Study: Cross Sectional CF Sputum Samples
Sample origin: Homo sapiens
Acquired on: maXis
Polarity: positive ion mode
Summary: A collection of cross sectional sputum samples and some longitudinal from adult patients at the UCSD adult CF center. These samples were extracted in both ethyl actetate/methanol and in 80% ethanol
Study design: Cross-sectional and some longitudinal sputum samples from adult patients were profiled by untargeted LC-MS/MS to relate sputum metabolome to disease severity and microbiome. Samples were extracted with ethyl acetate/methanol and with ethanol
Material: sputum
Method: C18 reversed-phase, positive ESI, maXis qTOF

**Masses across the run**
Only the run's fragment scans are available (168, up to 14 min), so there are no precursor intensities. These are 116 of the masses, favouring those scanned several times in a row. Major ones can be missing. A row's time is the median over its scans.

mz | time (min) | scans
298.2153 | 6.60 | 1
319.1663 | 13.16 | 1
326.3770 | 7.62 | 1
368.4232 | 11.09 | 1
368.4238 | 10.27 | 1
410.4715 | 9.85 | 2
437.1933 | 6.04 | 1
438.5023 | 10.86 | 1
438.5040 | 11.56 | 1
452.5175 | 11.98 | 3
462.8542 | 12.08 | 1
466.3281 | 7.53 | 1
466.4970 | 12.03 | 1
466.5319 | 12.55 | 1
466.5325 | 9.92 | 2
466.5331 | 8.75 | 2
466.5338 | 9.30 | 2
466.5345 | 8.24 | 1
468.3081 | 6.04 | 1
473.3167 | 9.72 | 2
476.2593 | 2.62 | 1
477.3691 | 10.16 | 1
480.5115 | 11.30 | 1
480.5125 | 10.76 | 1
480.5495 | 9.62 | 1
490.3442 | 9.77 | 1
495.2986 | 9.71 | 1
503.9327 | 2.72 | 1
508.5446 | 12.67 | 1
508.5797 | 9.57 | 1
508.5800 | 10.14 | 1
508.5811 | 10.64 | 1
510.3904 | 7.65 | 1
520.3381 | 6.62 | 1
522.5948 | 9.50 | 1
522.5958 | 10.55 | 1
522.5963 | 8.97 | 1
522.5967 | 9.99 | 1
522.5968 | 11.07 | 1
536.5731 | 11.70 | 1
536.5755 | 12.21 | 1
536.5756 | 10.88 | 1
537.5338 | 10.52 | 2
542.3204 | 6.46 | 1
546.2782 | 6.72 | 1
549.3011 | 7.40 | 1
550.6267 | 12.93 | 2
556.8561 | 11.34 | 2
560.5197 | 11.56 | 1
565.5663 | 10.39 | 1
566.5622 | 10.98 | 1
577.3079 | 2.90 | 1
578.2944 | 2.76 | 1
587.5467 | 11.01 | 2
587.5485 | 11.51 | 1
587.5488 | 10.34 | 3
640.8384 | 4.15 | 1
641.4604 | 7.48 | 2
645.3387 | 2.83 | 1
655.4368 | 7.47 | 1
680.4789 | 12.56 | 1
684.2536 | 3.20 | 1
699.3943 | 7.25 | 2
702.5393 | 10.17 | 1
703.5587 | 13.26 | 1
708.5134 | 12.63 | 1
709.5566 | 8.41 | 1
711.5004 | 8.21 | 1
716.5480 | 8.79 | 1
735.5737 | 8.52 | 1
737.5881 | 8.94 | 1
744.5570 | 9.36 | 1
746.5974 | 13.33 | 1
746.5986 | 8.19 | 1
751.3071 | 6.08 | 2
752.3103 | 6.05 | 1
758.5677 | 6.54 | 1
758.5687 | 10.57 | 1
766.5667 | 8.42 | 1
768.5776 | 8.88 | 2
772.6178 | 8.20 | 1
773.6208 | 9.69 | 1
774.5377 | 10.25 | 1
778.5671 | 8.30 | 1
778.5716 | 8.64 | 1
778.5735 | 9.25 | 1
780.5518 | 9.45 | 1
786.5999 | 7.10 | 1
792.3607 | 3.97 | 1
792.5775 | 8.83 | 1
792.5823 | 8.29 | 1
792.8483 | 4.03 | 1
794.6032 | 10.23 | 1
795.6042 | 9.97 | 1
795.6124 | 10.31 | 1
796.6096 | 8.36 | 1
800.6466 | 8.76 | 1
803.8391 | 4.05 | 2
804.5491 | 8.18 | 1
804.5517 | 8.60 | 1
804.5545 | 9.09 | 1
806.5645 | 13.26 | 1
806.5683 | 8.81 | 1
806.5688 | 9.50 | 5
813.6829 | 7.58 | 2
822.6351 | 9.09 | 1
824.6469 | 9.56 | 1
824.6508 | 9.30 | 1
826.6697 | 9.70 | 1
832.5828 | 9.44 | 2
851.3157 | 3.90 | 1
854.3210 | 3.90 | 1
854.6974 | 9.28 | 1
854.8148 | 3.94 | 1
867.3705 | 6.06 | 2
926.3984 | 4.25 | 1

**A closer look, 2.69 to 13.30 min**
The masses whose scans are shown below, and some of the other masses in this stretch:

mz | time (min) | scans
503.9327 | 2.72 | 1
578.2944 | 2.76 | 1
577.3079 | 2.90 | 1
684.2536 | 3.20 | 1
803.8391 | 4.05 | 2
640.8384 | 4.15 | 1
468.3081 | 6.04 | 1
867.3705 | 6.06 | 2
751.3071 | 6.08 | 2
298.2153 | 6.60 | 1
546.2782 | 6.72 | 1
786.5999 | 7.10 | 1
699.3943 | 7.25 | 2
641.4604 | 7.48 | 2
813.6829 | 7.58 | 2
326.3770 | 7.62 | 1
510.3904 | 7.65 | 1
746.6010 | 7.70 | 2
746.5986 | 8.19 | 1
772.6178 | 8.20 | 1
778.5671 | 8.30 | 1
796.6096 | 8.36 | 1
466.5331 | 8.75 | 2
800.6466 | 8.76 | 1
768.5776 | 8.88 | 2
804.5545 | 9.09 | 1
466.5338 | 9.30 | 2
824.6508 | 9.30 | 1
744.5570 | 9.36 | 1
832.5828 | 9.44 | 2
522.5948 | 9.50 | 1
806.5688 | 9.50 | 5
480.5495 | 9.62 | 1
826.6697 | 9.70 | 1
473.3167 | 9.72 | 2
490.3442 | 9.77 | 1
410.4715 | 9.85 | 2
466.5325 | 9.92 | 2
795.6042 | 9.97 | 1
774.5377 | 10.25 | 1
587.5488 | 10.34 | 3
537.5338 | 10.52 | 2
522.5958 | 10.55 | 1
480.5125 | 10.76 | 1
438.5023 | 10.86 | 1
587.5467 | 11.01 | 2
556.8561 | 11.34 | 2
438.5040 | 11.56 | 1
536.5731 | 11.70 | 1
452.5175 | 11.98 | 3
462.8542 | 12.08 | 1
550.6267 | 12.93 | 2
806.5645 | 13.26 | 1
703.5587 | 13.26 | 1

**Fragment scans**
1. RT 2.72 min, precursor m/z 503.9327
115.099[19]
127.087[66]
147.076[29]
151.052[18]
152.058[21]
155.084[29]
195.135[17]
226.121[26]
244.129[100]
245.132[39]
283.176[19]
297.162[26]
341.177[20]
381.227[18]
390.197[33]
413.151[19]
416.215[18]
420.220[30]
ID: Low-mass fragments fit 147.076 C5H11N2O3+, 127.087 C6H11N2O+. No formula scored well. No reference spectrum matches.

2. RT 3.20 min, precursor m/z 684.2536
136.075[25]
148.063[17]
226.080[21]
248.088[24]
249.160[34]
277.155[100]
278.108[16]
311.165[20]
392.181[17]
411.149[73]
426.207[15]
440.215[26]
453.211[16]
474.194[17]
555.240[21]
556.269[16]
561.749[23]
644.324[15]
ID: Best ion formula, uncertain: C29H42N5O12S+.
Assigned peaks: m/z 136.075 C8H10NO+; m/z 148.063 C6H6N5+; m/z 248.088 C8H14N3O6+; m/z 249.160 C14H21N2O2+; m/z 277.155 C15H21N2O3+; m/z 556.269 C26H42N3O8S+

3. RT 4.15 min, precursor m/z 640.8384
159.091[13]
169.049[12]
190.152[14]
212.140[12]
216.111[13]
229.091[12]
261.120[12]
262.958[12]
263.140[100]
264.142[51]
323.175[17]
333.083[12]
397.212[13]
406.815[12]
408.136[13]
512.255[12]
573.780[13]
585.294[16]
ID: Low-mass fragments fit 159.091 C10H11N2+. No formula scored well. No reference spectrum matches.

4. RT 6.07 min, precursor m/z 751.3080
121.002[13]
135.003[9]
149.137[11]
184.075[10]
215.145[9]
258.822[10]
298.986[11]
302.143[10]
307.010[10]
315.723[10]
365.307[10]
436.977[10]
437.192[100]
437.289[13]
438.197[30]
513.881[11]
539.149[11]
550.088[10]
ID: Formula only (level 4): C37H42F3N8O4P, [M+H]+.
Assigned peaks: m/z 550.088 C26H16F3N5O4P+

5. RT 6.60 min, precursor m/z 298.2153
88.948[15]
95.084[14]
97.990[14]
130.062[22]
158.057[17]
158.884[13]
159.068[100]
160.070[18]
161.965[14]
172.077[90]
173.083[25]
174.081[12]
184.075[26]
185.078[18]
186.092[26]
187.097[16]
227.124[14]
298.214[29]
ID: [M+H]+ of C20H27NO; a weak lead is CCCCCCCCC=CCc1cc(=O)c2ccccc2[nH]1 or something close to it.

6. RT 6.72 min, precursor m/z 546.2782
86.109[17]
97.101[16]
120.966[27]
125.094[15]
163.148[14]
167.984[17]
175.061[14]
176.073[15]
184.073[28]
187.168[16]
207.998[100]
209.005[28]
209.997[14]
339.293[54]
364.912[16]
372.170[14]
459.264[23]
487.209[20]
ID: A weak lead: LPS 18:1, C24H46NO9P, [M+Na]+. A better scan would help confirm this.
Assigned peaks: m/z 97.101 C7H13+; m/z 125.094 C6H14NaO+; m/z 163.148 C12H19+; m/z 175.061 C7H11O5+; m/z 207.998 C3H8NNaO6P+; m/z 487.209 C21H37NaO9P+

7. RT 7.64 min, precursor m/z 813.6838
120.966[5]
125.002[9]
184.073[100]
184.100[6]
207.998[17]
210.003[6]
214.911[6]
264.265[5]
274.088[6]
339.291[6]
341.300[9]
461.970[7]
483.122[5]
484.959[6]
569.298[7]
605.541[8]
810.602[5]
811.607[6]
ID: sphingomyelin; SM 42:2;O2; C47H93N2O6P; [M+H]+. Sum composition; the individual chains are not resolved.

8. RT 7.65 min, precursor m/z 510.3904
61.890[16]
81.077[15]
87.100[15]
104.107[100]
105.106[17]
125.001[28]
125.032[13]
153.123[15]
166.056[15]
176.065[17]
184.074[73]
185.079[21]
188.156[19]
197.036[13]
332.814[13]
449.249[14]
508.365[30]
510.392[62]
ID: The ion is C26H57NO6P+.

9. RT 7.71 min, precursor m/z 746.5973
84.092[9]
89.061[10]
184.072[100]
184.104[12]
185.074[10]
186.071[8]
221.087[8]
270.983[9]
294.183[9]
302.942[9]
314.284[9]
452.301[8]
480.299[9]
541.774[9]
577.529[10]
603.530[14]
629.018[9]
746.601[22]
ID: No formula scored well. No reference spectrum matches.

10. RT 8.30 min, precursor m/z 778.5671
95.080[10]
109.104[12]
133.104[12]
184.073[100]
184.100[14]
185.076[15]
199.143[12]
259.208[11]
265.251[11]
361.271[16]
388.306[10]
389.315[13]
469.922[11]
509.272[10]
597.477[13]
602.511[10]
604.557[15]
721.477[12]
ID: No formula scored well. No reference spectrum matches.

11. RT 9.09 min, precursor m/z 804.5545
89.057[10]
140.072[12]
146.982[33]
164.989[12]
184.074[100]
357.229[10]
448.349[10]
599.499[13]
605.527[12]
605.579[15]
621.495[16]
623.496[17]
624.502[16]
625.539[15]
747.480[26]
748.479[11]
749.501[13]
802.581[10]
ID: Best ion formula, uncertain: C46H79NO8P+. Class: Glycerophospholipids.
Assigned peaks: m/z 140.072 C7H10NO2+; m/z 747.480 C42H70NO8P+•; m/z 749.501 C42H72NO8P+•

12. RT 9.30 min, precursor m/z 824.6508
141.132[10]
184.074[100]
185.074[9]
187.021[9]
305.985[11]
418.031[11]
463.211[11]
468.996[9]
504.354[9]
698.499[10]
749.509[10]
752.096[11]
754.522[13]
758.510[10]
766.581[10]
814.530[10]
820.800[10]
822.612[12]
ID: ether phosphatidylcholine; PC O-40:4; C48H90NO7P; [M+H]+. Sum composition; the individual chains are not resolved.

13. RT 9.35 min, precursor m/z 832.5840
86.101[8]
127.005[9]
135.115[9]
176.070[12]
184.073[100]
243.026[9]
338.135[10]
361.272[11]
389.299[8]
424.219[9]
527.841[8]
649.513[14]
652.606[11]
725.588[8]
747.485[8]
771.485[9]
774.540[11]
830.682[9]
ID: Fragments are those of a phosphatidylcholine. Mass fits PC 40:7, C48H82NO8P, as [M+H]+.
Assigned peaks: m/z 176.070 C10H10NO2+; m/z 243.026 C6H12O8P+; m/z 338.135 C13H25NO7P+; m/z 361.272 C23H37O3+; m/z 774.540 C45H77NO7P+

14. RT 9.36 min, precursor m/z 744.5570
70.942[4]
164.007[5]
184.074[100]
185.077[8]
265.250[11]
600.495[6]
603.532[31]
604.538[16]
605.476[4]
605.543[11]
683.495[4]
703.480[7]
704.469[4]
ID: Best ion formula, uncertain: C41H79NO8P+. Class: Glycerophospholipids.
Assigned peaks: m/z 603.532 C39H71O4+

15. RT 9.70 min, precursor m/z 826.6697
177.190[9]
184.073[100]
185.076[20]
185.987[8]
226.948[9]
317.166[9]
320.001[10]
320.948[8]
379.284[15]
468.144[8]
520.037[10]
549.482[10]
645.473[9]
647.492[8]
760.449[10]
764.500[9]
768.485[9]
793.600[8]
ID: ether phosphatidylcholine; PC O-40:3; C48H92NO7P; [M+H]+.
Assigned peaks: m/z 379.284 C23H39O4+

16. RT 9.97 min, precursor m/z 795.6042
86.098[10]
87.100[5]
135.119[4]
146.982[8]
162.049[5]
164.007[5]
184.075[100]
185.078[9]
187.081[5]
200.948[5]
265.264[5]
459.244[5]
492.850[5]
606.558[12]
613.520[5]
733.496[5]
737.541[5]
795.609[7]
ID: A weak lead: SM 40:5;O3, C45H83N2O7P, [M+H]+.
Assigned peaks: m/z 265.264 C17H33N2+; m/z 795.609 precursor

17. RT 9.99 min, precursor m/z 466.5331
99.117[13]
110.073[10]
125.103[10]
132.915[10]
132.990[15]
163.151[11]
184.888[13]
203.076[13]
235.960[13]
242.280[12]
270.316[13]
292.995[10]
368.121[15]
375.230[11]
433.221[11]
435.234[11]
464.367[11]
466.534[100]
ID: Best ion formula, uncertain: C32H68N+. Much of the strong signal is not assigned to this ion.

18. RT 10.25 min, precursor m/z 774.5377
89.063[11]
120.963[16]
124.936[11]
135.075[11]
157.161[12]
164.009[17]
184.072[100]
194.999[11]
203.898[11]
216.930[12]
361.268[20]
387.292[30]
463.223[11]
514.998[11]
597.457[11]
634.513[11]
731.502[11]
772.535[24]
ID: Best ion formula, uncertain: C45H77NO7P+. Class: Glycerophospholipids. A better scan would help confirm this.
Assigned peaks: m/z 463.223 C25H36O6P+; m/z 731.502 C43H72O7P+

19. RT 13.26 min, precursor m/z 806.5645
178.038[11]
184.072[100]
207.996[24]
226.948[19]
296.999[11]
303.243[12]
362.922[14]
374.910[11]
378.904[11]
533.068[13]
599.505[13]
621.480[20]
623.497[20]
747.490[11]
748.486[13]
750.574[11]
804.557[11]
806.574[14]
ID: A weak lead: PC 38:6, C46H80NO8P, [M+H]+.
Assigned peaks: m/z 599.505 C39H67O4+; m/z 747.490 C43H72O8P+; m/z 748.486 C42H71NO8P+; m/z 750.574 C44H81NO6P+; m/z 806.574 precursor

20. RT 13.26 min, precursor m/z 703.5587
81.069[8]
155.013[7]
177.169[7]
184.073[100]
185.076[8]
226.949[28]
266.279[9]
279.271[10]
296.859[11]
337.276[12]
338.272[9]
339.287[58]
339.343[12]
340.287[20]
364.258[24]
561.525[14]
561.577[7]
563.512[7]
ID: Low-mass fragments fit 81.069 C6H9+. No formula scored well. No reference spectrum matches.

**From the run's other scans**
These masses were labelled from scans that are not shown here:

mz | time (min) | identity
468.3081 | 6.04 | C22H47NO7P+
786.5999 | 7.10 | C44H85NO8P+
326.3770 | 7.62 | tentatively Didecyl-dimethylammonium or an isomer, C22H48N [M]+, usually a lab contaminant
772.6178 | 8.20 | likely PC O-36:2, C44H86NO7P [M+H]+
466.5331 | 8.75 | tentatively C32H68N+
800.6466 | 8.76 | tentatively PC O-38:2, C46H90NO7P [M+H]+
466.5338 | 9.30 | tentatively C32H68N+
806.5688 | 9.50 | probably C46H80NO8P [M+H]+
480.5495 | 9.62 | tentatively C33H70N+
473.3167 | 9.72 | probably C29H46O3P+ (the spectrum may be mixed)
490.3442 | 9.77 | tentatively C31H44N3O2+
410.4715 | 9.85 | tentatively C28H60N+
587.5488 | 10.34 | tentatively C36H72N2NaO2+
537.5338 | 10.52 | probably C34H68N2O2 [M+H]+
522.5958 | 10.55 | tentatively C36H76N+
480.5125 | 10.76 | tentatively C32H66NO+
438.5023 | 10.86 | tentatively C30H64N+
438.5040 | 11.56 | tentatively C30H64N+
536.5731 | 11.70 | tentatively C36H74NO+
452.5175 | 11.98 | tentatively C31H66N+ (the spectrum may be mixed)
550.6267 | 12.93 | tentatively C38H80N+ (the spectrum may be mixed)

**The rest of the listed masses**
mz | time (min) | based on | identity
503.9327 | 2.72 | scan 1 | unknown
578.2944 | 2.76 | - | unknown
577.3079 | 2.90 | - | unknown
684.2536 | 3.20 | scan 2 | tentatively C29H42N5O12S+
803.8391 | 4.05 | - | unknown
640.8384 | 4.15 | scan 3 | unknown
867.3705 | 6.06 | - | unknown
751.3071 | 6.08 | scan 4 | probably C37H42F3N8O4P [M+H]+
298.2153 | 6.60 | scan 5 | tentatively CCCCCCCCC=CCc1cc(=O)c2ccccc2[nH]1 or an isomer, C20H27NO [M+H]+
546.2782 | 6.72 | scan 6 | tentatively LPS 18:1, C24H46NO9P [M+Na]+
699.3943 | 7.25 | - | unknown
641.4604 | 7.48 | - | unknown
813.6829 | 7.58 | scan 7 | SM 42:2;O2, C47H93N2O6P [M+H]+
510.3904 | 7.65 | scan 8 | probably C26H57NO6P+
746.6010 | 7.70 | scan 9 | unknown
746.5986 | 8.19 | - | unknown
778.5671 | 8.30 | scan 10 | unknown
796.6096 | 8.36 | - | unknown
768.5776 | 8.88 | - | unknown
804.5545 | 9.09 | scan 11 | tentatively C46H79NO8P+
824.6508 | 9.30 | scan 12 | PC O-40:4, C48H90NO7P [M+H]+
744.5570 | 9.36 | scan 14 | tentatively C41H79NO8P+
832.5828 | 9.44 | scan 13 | PC 40:7, C48H82NO8P [M+H]+
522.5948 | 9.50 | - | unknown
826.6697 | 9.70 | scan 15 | PC O-40:3, C48H92NO7P [M+H]+
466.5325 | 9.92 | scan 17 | tentatively C32H68N+ (the spectrum may be mixed)
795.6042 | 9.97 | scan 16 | tentatively SM 40:5;O3, C45H83N2O7P [M+H]+
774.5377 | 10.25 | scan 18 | tentatively C45H77NO7P+
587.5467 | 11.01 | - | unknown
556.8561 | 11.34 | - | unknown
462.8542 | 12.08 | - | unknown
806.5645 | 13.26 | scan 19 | tentatively PC 38:6, C46H80NO8P [M+H]+
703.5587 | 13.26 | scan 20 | unknown